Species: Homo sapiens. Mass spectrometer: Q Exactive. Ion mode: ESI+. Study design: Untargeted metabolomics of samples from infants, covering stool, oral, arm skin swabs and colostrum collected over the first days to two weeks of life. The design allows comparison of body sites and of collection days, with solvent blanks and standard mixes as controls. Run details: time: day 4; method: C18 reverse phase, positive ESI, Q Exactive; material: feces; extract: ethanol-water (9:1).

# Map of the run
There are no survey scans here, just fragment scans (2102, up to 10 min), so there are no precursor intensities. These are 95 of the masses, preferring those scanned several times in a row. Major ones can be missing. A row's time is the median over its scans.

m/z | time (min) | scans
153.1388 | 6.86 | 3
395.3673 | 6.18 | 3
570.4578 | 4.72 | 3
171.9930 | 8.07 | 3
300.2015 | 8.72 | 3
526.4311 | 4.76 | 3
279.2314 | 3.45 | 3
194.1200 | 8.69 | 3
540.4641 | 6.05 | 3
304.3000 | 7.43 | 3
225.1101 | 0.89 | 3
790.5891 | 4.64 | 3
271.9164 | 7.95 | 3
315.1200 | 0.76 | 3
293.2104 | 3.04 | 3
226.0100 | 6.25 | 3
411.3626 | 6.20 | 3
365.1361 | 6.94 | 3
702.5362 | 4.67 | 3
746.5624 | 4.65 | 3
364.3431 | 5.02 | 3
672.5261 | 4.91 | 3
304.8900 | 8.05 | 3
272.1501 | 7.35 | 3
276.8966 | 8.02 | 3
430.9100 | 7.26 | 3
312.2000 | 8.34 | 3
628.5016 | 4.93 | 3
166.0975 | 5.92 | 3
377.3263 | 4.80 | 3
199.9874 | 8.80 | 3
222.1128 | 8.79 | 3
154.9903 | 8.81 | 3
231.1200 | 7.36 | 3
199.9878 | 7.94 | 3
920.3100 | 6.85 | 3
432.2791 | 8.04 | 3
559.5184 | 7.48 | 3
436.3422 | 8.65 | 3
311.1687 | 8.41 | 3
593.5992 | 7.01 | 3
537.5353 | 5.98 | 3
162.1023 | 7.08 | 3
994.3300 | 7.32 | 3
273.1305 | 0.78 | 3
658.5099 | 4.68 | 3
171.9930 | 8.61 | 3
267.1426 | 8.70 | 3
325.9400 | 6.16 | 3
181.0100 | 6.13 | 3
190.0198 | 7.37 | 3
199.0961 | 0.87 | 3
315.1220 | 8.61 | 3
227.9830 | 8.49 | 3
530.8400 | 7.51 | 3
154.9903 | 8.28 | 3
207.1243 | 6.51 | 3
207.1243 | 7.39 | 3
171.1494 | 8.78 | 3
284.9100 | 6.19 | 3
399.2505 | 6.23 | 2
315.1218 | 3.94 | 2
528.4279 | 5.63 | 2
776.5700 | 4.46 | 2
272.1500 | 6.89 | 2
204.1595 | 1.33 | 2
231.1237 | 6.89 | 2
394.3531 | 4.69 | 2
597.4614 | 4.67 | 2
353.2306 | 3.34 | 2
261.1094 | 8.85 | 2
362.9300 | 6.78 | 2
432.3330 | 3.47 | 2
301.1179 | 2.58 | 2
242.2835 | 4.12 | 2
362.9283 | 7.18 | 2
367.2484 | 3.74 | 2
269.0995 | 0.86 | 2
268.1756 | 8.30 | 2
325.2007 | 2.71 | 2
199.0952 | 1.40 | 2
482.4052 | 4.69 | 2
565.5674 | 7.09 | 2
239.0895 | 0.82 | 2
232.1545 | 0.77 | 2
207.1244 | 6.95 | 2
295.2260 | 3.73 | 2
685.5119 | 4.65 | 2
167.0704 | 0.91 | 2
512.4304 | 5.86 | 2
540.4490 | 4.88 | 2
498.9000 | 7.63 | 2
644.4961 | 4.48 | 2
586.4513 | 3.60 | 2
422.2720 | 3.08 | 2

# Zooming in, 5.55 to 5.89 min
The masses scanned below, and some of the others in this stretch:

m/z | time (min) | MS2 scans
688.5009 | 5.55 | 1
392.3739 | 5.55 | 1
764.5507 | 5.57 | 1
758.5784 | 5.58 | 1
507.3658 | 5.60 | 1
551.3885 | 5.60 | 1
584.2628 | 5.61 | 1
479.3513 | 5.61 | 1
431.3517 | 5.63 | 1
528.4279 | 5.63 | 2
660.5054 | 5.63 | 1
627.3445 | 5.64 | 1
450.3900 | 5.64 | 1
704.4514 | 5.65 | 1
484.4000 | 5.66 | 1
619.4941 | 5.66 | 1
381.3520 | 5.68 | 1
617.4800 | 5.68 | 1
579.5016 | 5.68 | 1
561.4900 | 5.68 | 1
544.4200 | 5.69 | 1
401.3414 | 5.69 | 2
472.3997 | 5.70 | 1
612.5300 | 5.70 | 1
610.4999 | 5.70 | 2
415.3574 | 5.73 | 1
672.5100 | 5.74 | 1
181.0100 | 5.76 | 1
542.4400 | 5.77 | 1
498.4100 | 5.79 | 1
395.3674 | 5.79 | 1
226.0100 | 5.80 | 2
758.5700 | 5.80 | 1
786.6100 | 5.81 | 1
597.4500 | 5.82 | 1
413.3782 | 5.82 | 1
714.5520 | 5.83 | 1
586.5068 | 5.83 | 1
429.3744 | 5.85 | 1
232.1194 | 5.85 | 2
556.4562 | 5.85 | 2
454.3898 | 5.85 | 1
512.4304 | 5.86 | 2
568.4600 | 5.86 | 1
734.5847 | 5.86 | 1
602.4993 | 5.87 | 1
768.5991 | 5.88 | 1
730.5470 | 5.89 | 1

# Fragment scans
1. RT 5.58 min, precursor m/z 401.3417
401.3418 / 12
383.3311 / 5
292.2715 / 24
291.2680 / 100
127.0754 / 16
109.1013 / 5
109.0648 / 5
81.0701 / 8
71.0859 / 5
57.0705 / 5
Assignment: Best ion formula, uncertain: C27H45O2+.
Assigned peaks:
- 401.3418: C27H45O2+ precursor
- 383.3311: C27H43O+ (loss of H2O)
- 291.2680: C20H35O+
- 127.0754: C7H11O2+
- 109.1013: C8H13+
- 109.0648: C7H9O+
- 81.0701: C6H9+
- 71.0859: C5H11+
- 57.0705: C4H9+

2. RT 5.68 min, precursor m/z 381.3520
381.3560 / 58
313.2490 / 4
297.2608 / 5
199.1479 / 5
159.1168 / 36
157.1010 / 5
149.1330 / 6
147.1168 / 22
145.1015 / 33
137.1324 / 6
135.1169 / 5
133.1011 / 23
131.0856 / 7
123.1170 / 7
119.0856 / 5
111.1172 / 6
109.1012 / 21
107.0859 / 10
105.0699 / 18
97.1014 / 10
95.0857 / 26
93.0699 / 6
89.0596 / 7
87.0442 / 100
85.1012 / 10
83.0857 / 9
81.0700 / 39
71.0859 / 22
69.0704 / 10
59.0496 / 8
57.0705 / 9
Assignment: Low-mass fragments fit 159.1168 C12H15+, 157.1010 C12H13+, 149.1330 C11H17+, 147.1168 C11H15+, 145.1015 C11H13+, 137.1324 C10H17+, 135.1169 C10H15+, 133.1011 C10H13+, 131.0856 C10H11+, 123.1170 C9H15+, 119.0856 C9H11+, 111.1172 C8H15+, 109.1012 C8H13+, 107.0859 C8H11+, 105.0699 C8H9+, 97.1014 C7H13+, 95.0857 C7H11+, 93.0699 C7H9+, 89.0596 C4H9O2+, 87.0442 C4H7O2+, 85.1012 C6H13+, 83.0857 C6H11+, 81.0700 C6H9+, 71.0859 C5H11+, 69.0704 C5H9+, 59.0496 C3H7O+, 57.0705 C4H9+. No formula scored well. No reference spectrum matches.

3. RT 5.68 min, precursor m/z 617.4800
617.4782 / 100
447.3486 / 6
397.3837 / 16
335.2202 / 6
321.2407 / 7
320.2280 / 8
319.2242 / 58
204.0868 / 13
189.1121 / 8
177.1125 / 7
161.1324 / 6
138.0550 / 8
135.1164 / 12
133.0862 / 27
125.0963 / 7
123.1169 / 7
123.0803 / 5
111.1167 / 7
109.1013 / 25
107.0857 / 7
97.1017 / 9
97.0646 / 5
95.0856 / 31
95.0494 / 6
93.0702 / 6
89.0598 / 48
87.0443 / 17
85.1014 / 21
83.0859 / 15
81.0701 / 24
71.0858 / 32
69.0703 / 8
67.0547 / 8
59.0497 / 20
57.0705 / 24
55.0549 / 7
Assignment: Best ion formula, uncertain: C36H66NaO6+.
Assigned peaks:
- 617.4782: C36H66NaO6+ precursor
- 447.3486: C28H47O4+
- 397.3837: C29H49+
- 319.2242: C18H32NaO3+
- 189.1121: C9H17O4+
- 161.1324: C12H17+
- 135.1164: C10H15+
- 125.0963: C8H13O+
- 123.1169: C9H15+
- 123.0803: C8H11O+
- 111.1167: C8H15+
- 109.1013: C8H13+
- 107.0857: C8H11+
- 97.1017: C7H13+
- 97.0646: C6H9O+
- 95.0856: C7H11+
- 95.0494: C6H7O+
- 93.0702: C7H9+
- 87.0443: C4H7O2+
- 85.1014: C6H13+
- 83.0859: C6H11+
- 81.0701: C6H9+
- 71.0858: C5H11+
- 69.0703: C5H9+
- 67.0547: C5H7+
- 59.0497: C3H7O+
- 57.0705: C4H9+
- 55.0549: C4H7+

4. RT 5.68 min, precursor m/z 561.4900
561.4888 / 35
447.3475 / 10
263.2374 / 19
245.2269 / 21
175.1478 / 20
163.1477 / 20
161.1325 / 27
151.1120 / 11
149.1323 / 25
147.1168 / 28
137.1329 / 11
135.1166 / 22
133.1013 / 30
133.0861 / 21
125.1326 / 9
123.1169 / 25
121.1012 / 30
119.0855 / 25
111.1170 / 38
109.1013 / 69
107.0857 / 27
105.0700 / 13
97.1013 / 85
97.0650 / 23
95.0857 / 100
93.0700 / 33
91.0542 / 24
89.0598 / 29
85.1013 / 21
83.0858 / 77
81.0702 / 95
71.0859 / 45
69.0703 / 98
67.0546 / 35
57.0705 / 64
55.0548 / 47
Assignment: Ion formula C36H65O4+; adduct and structure open.
Assigned peaks:
- 561.4888: C36H65O4+ precursor
- 447.3475: C28H47O4+
- 263.2374: C18H31O+
- 245.2269: C18H29+
- 175.1478: C13H19+
- 163.1477: C12H19+
- 161.1325: C12H17+
- 151.1120: C10H15O+
- 149.1323: C11H17+
- 147.1168: C11H15+
- 137.1329: C10H17+
- 135.1166: C10H15+
- 133.1013: C10H13+
- 125.1326: C9H17+
- 123.1169: C9H15+
- 121.1012: C9H13+
- 119.0855: C9H11+
- 111.1170: C8H15+
- 109.1013: C8H13+
- 107.0857: C8H11+
- 105.0700: C8H9+
- 97.1013: C7H13+
- 97.0650: C6H9O+
- 95.0857: C7H11+
- 93.0700: C7H9+
- 91.0542: C7H7+
- 85.1013: C6H13+
- 83.0858: C6H11+
- 81.0702: C6H9+
- 71.0859: C5H11+
- 69.0703: C5H9+
- 67.0546: C5H7+
- 57.0705: C4H9+
- 55.0548: C4H7+

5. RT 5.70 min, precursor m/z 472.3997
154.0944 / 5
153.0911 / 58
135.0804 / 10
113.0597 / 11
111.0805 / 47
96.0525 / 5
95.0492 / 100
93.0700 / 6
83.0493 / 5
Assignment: Ion C27H54NO5+, likely [M+NH4]+ of C27H50O5; structure open. This scan alone may not settle the call.
Assigned peaks:
- 153.0911: C9H13O2+
- 135.0804: C9H11O+
- 113.0597: C6H9O2+
- 111.0805: C7H11O+
- 95.0492: C6H7O+
- 93.0700: C7H9+
- 83.0493: C5H7O+

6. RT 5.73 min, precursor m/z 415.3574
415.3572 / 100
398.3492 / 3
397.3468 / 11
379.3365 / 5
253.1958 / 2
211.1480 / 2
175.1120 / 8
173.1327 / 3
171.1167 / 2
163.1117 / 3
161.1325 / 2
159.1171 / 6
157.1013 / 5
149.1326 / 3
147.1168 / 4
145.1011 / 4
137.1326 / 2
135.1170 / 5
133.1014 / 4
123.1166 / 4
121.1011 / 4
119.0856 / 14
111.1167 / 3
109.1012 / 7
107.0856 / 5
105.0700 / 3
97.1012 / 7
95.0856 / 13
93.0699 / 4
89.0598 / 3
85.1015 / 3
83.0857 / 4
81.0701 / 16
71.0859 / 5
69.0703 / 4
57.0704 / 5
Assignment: Ion C28H47O2+, likely [M+H]+ of C28H46O2; structure open. Class: Steroids and steroid derivatives.
Possible structures for C28H46O2 [M+H]+ (probability):
- 7-Ketocampesterol, CC(C)C(C)CCC(C)C1CCC2C3C(=O)C=C4CC(O)CCC4(C)C3CCC12C: 12%
- CC(C)C(C)CCC(C)C1CCC2C3C(C=O)=C4CC(O)CCC4(C)C3CCC12C: 10%
- 5a-Campestan-3,6-dion, CC(C)C(C)CCC(C)C1CCC2C3CC(=O)C4CC(=O)CCC4(C)C3CCC12C: 4%
- CCC(CCCC1CCC2C3C(=O)C=C4CC(O)CCC4(C)C3CCC12C)C(C)C: 4%
- CC(CCCC(C)(C)C)C1CCC2C3C(=O)C=C4CC(O)CCC4(C)C3CCC12C: 3%
- other: 67%
Assigned peaks:
- 415.3572: C28H47O2+ precursor
- 397.3468: C28H45O+ (loss of H2O)
- 379.3365: C28H43+ (loss of 2 H2O)
- 211.1480: C16H19+
- 175.1120: C12H15O+
- 173.1327: C13H17+
- 171.1167: C13H15+
- 163.1117: C11H15O+
- 161.1325: C12H17+
- 159.1171: C12H15+
- 157.1013: C12H13+
- 149.1326: C11H17+
- 147.1168: C11H15+
- 145.1011: C11H13+
- 137.1326: C10H17+
- 135.1170: C10H15+
- 133.1014: C10H13+
- 123.1166: C9H15+
- 121.1011: C9H13+
- 119.0856: C9H11+
- 111.1167: C8H15+
- 109.1012: C8H13+
- 107.0856: C8H11+
- 105.0700: C8H9+
- 97.1012: C7H13+
- 95.0856: C7H11+
- 93.0699: C7H9+
- 85.1015: C6H13+
- 83.0857: C6H11+
- 81.0701: C6H9+
- 71.0859: C5H11+
- 69.0703: C5H9+
- 57.0704: C4H9+

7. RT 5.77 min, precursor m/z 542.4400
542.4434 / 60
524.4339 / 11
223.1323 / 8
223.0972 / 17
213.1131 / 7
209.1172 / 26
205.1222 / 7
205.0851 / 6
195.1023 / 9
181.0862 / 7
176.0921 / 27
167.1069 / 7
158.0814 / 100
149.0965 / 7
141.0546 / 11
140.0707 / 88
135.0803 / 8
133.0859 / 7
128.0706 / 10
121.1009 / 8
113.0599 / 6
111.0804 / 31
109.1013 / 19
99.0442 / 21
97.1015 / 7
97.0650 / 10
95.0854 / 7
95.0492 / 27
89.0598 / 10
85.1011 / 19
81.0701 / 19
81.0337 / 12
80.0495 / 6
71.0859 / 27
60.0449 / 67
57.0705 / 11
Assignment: Best ion formula, uncertain: C31H60NO6+. This scan alone may not settle the call.
Assigned peaks:
- 542.4434: C31H60NO6+ precursor
- 524.4339: C31H58NO5+ (loss of H2O)
- 223.1323: C13H19O3+
- 223.0972: C12H15O4+
- 213.1131: C11H17O4+
- 209.1172: C12H17O3+
- 205.1222: C13H17O2+
- 205.0851: C12H13O3+
- 195.1023: C11H15O3+
- 181.0862: C10H13O3+
- 176.0921: C7H14NO4+
- 167.1069: C10H15O2+
- 158.0814: C7H12NO3+
- 149.0965: C10H13O+
- 141.0546: C7H9O3+
- 135.0803: C9H11O+
- 121.1009: C9H13+
- 113.0599: C6H9O2+
- 111.0804: C7H11O+
- 109.1013: C8H13+
- 99.0442: C5H7O2+
- 97.1015: C7H13+
- 97.0650: C6H9O+
- 95.0854: C7H11+
- 95.0492: C6H7O+
- 85.1011: C6H13+
- 81.0701: C6H9+
- 81.0337: C5H5O+
- 71.0859: C5H11+
- 57.0705: C4H9+

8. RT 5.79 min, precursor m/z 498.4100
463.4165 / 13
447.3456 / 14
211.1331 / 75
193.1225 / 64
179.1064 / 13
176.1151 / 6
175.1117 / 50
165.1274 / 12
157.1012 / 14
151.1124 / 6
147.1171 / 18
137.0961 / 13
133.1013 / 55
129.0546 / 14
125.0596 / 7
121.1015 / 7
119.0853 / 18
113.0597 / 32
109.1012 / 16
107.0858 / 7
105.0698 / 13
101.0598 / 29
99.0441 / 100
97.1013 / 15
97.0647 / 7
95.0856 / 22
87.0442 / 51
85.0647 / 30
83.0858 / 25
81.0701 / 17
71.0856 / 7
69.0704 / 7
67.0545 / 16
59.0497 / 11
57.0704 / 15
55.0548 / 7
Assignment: Low-mass fragments fit 157.1012 C12H13+, 151.1124 C10H15O+, 147.1171 C11H15+, 133.1013 C10H13+, 121.1015 C9H13+, 119.0853 C9H11+, 109.1012 C8H13+, 107.0858 C8H11+, 105.0698 C8H9+, 97.1013 C7H13+, 95.0856 C7H11+, 87.0442 C4H7O2+, 83.0858 C6H11+, 81.0701 C6H9+, 71.0856 C5H11+, 69.0704 C5H9+, 67.0545 C5H7+, 59.0497 C3H7O+, 57.0704 C4H9+, 55.0548 C4H7+. No formula scored well. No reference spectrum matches.

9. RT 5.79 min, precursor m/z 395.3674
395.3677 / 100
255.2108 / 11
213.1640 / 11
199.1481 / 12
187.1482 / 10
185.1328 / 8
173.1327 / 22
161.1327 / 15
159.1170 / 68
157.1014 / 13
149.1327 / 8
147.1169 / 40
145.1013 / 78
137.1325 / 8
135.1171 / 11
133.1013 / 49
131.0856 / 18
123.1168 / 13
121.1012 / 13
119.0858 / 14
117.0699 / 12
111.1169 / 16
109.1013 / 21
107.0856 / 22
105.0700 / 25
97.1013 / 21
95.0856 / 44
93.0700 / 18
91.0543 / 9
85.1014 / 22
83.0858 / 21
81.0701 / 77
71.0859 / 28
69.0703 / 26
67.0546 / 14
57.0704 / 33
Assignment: Ion C29H47+, likely [M+H-2H2O]+ of C29H50O2; structure open.
Assigned peaks:
- 395.3677: C29H47+ precursor
- 255.2108: C19H27+
- 213.1640: C16H21+
- 199.1481: C15H19+
- 187.1482: C14H19+
- 185.1328: C14H17+
- 173.1327: C13H17+
- 161.1327: C12H17+
- 159.1170: C12H15+
- 157.1014: C12H13+
- 149.1327: C11H17+
- 147.1169: C11H15+
- 145.1013: C11H13+
- 137.1325: C10H17+
- 135.1171: C10H15+
- 133.1013: C10H13+
- 131.0856: C10H11+
- 123.1168: C9H15+
- 121.1012: C9H13+
- 119.0858: C9H11+
- 117.0699: C9H9+
- 111.1169: C8H15+
- 109.1013: C8H13+
- 107.0856: C8H11+
- 105.0700: C8H9+
- 97.1013: C7H13+
- 95.0856: C7H11+
- 93.0700: C7H9+
- 91.0543: C7H7+
- 85.1014: C6H13+
- 83.0858: C6H11+
- 81.0701: C6H9+
- 71.0859: C5H11+
- 69.0703: C5H9+
- 67.0546: C5H7+
- 57.0704: C4H9+

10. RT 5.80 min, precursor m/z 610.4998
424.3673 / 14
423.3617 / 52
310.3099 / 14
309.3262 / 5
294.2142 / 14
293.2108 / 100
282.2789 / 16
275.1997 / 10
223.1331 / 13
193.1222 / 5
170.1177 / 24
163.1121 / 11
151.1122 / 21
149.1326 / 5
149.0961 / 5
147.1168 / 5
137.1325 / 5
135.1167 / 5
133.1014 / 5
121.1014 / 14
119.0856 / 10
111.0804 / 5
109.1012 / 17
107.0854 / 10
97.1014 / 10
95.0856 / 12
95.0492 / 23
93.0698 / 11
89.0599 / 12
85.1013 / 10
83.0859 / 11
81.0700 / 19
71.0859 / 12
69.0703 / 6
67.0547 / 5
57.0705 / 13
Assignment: Best ion formula, uncertain: C36H68NO6+. This scan alone may not settle the call.
Assigned peaks:
- 310.3099: C20H40NO+
- 293.2108: C18H29O3+
- 282.2789: C18H36NO+
- 275.1997: C18H27O2+
- 223.1331: C13H19O3+
- 193.1222: C12H17O2+
- 170.1177: C9H16NO2+
- 163.1121: C11H15O+
- 151.1122: C10H15O+
- 149.1326: C11H17+
- 149.0961: C10H13O+
- 147.1168: C11H15+
- 137.1325: C10H17+
- 135.1167: C10H15+
- 133.1014: C10H13+
- 121.1014: C9H13+
- 119.0856: C9H11+
- 111.0804: C7H11O+
- 109.1012: C8H13+
- 107.0854: C8H11+
- 97.1014: C7H13+
- 95.0856: C7H11+
- 95.0492: C6H7O+
- 93.0698: C7H9+
- 85.1013: C6H13+
- 83.0859: C6H11+
- 81.0700: C6H9+
- 71.0859: C5H11+
- 69.0703: C5H9+
- 67.0547: C5H7+
- 57.0705: C4H9+

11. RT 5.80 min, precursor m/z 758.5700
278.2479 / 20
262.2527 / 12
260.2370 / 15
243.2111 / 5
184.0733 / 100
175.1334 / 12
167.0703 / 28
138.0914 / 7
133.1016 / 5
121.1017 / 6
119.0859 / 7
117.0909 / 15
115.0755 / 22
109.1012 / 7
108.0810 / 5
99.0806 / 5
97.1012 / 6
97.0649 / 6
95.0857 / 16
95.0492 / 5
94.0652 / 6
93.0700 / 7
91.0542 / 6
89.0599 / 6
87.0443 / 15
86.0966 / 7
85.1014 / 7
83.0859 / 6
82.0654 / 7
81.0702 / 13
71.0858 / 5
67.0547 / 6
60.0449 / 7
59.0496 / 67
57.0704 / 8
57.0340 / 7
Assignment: [M+H]+ of PC 34:2, C42H80NO8P (rule-based lipid annotation). Only the total of carbons and double bonds is known.
Assigned peaks:
- 278.2479: C18H32NO+
- 262.2527: C18H32N+
- 260.2370: C18H30N+
- 243.2111: C18H27+
- 184.0733: C5H15NO4P+
- 175.1334: C9H19O3+
- 167.0703: C9H11O3+
- 138.0914: C8H12NO+
- 133.1016: C10H13+
- 121.1017: C9H13+
- 119.0859: C9H11+
- 117.0909: C6H13O2+
- 115.0755: C6H11O2+
- 109.1012: C8H13+
- 108.0810: C7H10N+
- 99.0806: C6H11O+
- 97.1012: C7H13+
- 97.0649: C6H9O+
- 95.0857: C7H11+
- 95.0492: C6H7O+
- 94.0652: C6H8N+
- 93.0700: C7H9+
- 91.0542: C7H7+
- 87.0443: C4H7O2+
- 86.0966: C5H12N+
- 85.1014: C6H13+
- 83.0859: C6H11+
- 82.0654: C5H8N+
- 81.0702: C6H9+
- 71.0858: C5H11+
- 67.0547: C5H7+
- 60.0449: C2H6NO+
- 59.0496: C3H7O+
- 57.0704: C4H9+
- 57.0340: C3H5O+

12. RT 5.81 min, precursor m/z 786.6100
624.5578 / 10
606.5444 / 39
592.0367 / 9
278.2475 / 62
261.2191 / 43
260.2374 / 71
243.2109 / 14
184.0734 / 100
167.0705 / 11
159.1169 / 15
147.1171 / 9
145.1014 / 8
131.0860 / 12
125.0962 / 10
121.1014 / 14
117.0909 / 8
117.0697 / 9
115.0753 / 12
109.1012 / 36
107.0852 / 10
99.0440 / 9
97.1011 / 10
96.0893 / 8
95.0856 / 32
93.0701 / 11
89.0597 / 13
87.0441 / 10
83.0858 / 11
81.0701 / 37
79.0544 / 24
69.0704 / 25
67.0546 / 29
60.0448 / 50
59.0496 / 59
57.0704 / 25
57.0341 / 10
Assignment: Neutral losses: C6H10O5 to 624.5578, C6H12O6 to 606.5444. Low-mass fragments fit 159.1169 C12H15+, 147.1171 C11H15+, 145.1014 C11H13+, 131.0860 C10H11+, 121.1014 C9H13+, 117.0697 C9H9+, 109.1012 C8H13+, 107.0852 C8H11+, 97.1011 C7H13+, 95.0856 C7H11+, 93.0701 C7H9+, 89.0597 C4H9O2+, 87.0441 C4H7O2+, 83.0858 C6H11+, 81.0701 C6H9+, 79.0544 C6H7+, 69.0704 C5H9+, 67.0546 C5H7+, 60.0448 C2H6NO+, 59.0496 C3H7O+, 57.0704 C4H9+, 57.0341 C3H5O+. No formula scored well. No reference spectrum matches.

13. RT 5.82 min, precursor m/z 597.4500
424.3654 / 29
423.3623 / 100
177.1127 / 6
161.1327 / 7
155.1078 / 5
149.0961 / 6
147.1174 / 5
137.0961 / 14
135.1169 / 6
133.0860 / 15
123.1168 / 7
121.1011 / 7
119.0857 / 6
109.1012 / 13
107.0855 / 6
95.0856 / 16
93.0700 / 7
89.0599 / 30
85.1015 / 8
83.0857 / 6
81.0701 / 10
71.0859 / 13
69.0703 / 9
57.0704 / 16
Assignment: Low-mass fragments fit 161.1327 C12H17+, 147.1174 C11H15+, 135.1169 C10H15+, 123.1168 C9H15+, 121.1011 C9H13+, 119.0857 C9H11+, 109.1012 C8H13+, 107.0855 C8H11+, 95.0856 C7H11+, 93.0700 C7H9+, 89.0599 C4H9O2+, 85.1015 C6H13+, 83.0857 C6H11+, 81.0701 C6H9+, 71.0859 C5H11+, 69.0703 C5H9+, 57.0704 C4H9+. No formula scored well. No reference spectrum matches.

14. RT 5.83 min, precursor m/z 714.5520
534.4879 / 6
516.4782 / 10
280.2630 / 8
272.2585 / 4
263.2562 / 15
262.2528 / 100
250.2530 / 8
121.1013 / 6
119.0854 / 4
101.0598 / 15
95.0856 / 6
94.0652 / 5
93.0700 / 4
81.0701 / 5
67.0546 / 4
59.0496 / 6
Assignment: Ion C40H76NO9+, likely [M+H]+ of C40H75NO9; structure open.
Assigned peaks:
- 534.4879: C34H64NO3+
- 516.4782: C34H62NO2+
- 280.2630: C18H34NO+
- 272.2585: C16H34NO2+
- 262.2528: C18H32N+
- 250.2530: C17H32N+
- 121.1013: C9H13+
- 119.0854: C9H11+
- 101.0598: C5H9O2+
- 95.0856: C7H11+
- 94.0652: C6H8N+
- 93.0700: C7H9+
- 81.0701: C6H9+
- 67.0546: C5H7+
- 59.0496: C3H7O+

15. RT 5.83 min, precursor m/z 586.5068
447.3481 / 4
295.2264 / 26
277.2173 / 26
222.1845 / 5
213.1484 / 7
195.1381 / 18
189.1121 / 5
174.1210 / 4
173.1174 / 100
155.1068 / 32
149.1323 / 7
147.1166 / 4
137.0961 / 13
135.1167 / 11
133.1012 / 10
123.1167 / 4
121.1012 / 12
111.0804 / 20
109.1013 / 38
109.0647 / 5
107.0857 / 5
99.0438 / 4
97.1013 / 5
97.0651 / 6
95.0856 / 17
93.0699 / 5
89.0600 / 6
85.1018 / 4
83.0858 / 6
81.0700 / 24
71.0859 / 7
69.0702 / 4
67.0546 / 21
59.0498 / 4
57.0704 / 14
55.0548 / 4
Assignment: Best ion formula, uncertain: C34H68NO6+. The call may need more than this one scan.
Assigned peaks:
- 295.2264: C18H31O3+
- 277.2173: C18H29O2+
- 222.1845: C14H24NO+
- 213.1484: C12H21O3+
- 195.1381: C12H19O2+
- 189.1121: C9H17O4+
- 173.1174: C9H17O3+
- 155.1068: C9H15O2+
- 149.1323: C11H17+
- 147.1166: C11H15+
- 137.0961: C9H13O+
- 135.1167: C10H15+
- 133.1012: C10H13+
- 123.1167: C9H15+
- 121.1012: C9H13+
- 111.0804: C7H11O+
- 109.1013: C8H13+
- 109.0647: C7H9O+
- 107.0857: C8H11+
- 99.0438: C5H7O2+
- 97.1013: C7H13+
- 97.0651: C6H9O+
- 95.0856: C7H11+
- 93.0699: C7H9+
- 85.1018: C6H13+
- 83.0858: C6H11+
- 81.0700: C6H9+
- 71.0859: C5H11+
- 69.0702: C5H9+
- 67.0546: C5H7+
- 59.0498: C3H7O+
- 57.0704: C4H9+
- 55.0548: C4H7+

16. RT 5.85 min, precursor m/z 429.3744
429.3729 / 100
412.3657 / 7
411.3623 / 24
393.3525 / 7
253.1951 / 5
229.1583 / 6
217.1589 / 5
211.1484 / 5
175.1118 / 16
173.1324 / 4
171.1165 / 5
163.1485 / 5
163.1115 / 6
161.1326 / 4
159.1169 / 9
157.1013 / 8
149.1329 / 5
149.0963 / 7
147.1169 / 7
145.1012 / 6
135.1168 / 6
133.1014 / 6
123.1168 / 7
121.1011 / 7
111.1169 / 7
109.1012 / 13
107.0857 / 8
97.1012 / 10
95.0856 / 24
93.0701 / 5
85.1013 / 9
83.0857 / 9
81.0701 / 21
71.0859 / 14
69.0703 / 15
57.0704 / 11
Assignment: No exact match. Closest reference: cholestan-6-oxo-3,5-diol (LMST01010126), CC(C)CCCC(C)C1CCC2C3CC(=O)C4(O)CC(O)CCC4(C)C3CCC12C ([M+H-H2O]+ 401.3414), shifted by +28.0313 (+C2H4). Ion formula C29H49O2+. Treat the relationship as a lead only.
Assigned peaks:
- 429.3729: C29H49O2+ precursor
- 411.3623: C29H47O+ (loss of H2O)
- 393.3525: C29H45+ (loss of 2 H2O)
- 217.1589: C15H21O+
- 211.1484: C16H19+
- 175.1118: C12H15O+
- 173.1324: C13H17+
- 171.1165: C13H15+
- 163.1485: C12H19+
- 163.1115: C11H15O+
- 161.1326: C12H17+
- 159.1169: C12H15+
- 157.1013: C12H13+
- 149.1329: C11H17+
- 149.0963: C10H13O+
- 147.1169: C11H15+
- 145.1012: C11H13+
- 135.1168: C10H15+
- 133.1014: C10H13+
- 123.1168: C9H15+
- 121.1011: C9H13+
- 111.1169: C8H15+
- 109.1012: C8H13+
- 107.0857: C8H11+
- 97.1012: C7H13+
- 95.0856: C7H11+
- 93.0701: C7H9+
- 85.1013: C6H13+
- 83.0857: C6H11+
- 81.0701: C6H9+
- 71.0859: C5H11+
- 69.0703: C5H9+
- 57.0704: C4H9+

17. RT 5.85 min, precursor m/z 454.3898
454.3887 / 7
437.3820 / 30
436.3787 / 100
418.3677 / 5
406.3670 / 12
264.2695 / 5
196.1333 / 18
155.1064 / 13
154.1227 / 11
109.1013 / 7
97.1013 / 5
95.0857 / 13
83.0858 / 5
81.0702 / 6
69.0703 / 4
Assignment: Ion formula C27H52NO4+; adduct and structure open.
Assigned peaks:
- 454.3887: C27H52NO4+ precursor
- 436.3787: C27H50NO3+ (loss of H2O)
- 418.3677: C27H48NO2+ (loss of 2 H2O)
- 406.3670: C26H48NO2+ (loss of CH4O2)
- 264.2695: C18H34N+
- 196.1333: C11H18NO2+
- 155.1064: C9H15O2+
- 154.1227: C9H16NO+
- 109.1013: C8H13+
- 97.1013: C7H13+
- 95.0857: C7H11+
- 83.0858: C6H11+
- 81.0702: C6H9+
- 69.0703: C5H9+

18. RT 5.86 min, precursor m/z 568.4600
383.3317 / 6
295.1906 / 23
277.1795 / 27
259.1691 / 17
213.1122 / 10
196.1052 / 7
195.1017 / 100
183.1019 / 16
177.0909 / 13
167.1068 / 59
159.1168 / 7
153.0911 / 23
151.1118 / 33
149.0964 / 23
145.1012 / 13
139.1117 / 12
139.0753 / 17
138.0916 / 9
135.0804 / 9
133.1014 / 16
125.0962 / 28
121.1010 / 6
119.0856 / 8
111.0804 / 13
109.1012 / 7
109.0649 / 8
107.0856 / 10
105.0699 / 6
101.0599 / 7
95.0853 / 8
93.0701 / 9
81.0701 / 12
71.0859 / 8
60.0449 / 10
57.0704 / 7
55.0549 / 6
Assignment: Ion C33H62NO6+, likely [M+NH4]+ of C33H58O6; structure open.
Assigned peaks:
- 295.1906: C17H27O4+
- 277.1795: C17H25O3+
- 259.1691: C17H23O2+
- 213.1122: C11H17O4+
- 195.1017: C11H15O3+
- 183.1019: C10H15O3+
- 177.0909: C11H13O2+
- 167.1068: C10H15O2+
- 159.1168: C12H15+
- 153.0911: C9H13O2+
- 151.1118: C10H15O+
- 149.0964: C10H13O+
- 145.1012: C11H13+
- 139.1117: C9H15O+
- 139.0753: C8H11O2+
- 135.0804: C9H11O+
- 133.1014: C10H13+
- 125.0962: C8H13O+
- 121.1010: C9H13+
- 119.0856: C9H11+
- 111.0804: C7H11O+
- 109.1012: C8H13+
- 109.0649: C7H9O+
- 107.0856: C8H11+
- 105.0699: C8H9+
- 101.0599: C5H9O2+
- 95.0853: C7H11+
- 93.0701: C7H9+
- 81.0701: C6H9+
- 71.0859: C5H11+
- 57.0704: C4H9+
- 55.0549: C4H7+

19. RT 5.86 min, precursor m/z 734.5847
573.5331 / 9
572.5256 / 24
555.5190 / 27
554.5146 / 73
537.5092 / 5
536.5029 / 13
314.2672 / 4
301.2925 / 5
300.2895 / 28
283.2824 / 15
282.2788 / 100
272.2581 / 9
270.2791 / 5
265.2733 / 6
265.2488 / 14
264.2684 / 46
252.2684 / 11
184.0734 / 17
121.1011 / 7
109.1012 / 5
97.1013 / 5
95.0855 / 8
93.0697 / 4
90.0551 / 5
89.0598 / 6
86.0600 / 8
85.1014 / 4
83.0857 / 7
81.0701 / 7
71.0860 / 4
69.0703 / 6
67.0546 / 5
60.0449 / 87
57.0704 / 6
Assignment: Ion C40H80NO10+, likely [M+H]+ of C40H79NO10; structure open.
Assigned peaks:
- 572.5256: C34H70NO5+
- 554.5146: C34H68NO4+
- 536.5029: C34H66NO3+
- 314.2672: C18H36NO3+
- 300.2895: C18H38NO2+
- 282.2788: C18H36NO+
- 272.2581: C16H34NO2+
- 270.2791: C17H36NO+
- 264.2684: C18H34N+
- 252.2684: C17H34N+
- 121.1011: C9H13+
- 109.1012: C8H13+
- 97.1013: C7H13+
- 95.0855: C7H11+
- 93.0697: C7H9+
- 90.0551: C3H8NO2+
- 86.0600: C4H8NO+
- 85.1014: C6H13+
- 83.0857: C6H11+
- 81.0701: C6H9+
- 71.0860: C5H11+
- 69.0703: C5H9+
- 67.0546: C5H7+
- 60.0449: C2H6NO+
- 57.0704: C4H9+

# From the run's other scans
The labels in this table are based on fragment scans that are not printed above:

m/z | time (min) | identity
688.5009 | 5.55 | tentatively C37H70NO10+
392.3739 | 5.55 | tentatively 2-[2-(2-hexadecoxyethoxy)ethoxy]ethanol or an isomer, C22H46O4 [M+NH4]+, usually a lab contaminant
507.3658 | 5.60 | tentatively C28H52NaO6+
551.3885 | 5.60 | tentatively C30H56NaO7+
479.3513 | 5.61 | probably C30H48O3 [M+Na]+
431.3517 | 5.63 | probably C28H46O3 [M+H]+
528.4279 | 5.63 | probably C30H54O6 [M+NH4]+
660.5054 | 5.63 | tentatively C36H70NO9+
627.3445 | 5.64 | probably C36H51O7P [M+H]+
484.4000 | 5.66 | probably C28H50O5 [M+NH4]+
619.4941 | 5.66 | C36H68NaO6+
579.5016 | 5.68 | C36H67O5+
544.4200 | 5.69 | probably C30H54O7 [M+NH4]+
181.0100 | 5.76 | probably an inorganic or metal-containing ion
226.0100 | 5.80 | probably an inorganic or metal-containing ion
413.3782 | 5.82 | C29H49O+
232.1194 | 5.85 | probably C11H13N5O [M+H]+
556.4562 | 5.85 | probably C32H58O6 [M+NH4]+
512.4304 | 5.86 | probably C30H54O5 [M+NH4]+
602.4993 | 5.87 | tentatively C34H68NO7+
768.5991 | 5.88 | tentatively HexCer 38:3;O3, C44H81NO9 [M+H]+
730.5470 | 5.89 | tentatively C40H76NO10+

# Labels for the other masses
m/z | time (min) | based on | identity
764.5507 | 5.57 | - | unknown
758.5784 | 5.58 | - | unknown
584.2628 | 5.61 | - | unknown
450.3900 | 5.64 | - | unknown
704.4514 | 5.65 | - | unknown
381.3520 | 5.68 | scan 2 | unknown
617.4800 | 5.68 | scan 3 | tentatively C36H66NaO6+
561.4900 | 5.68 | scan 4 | C36H65O4+
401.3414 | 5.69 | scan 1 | tentatively C27H45O2+
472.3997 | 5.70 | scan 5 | probably C27H50O5 [M+NH4]+
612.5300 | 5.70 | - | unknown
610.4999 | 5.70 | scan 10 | tentatively C36H68NO6+
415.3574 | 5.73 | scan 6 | probably C28H46O2 [M+H]+
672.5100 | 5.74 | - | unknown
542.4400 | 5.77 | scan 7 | tentatively C31H60NO6+
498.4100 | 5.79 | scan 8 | unknown
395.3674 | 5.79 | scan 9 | probably C29H50O2 [M+H-2H2O]+
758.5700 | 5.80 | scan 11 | PC 34:2, C42H80NO8P [M+H]+
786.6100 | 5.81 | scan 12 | unknown
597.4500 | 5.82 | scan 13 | unknown
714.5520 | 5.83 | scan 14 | probably C40H75NO9 [M+H]+
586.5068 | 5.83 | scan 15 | tentatively C34H68NO6+
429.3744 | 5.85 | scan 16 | C29H49O2+
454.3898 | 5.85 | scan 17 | C27H52NO4+
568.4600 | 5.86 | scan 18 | probably C33H58O6 [M+NH4]+
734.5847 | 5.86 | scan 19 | probably C40H79NO10 [M+H]+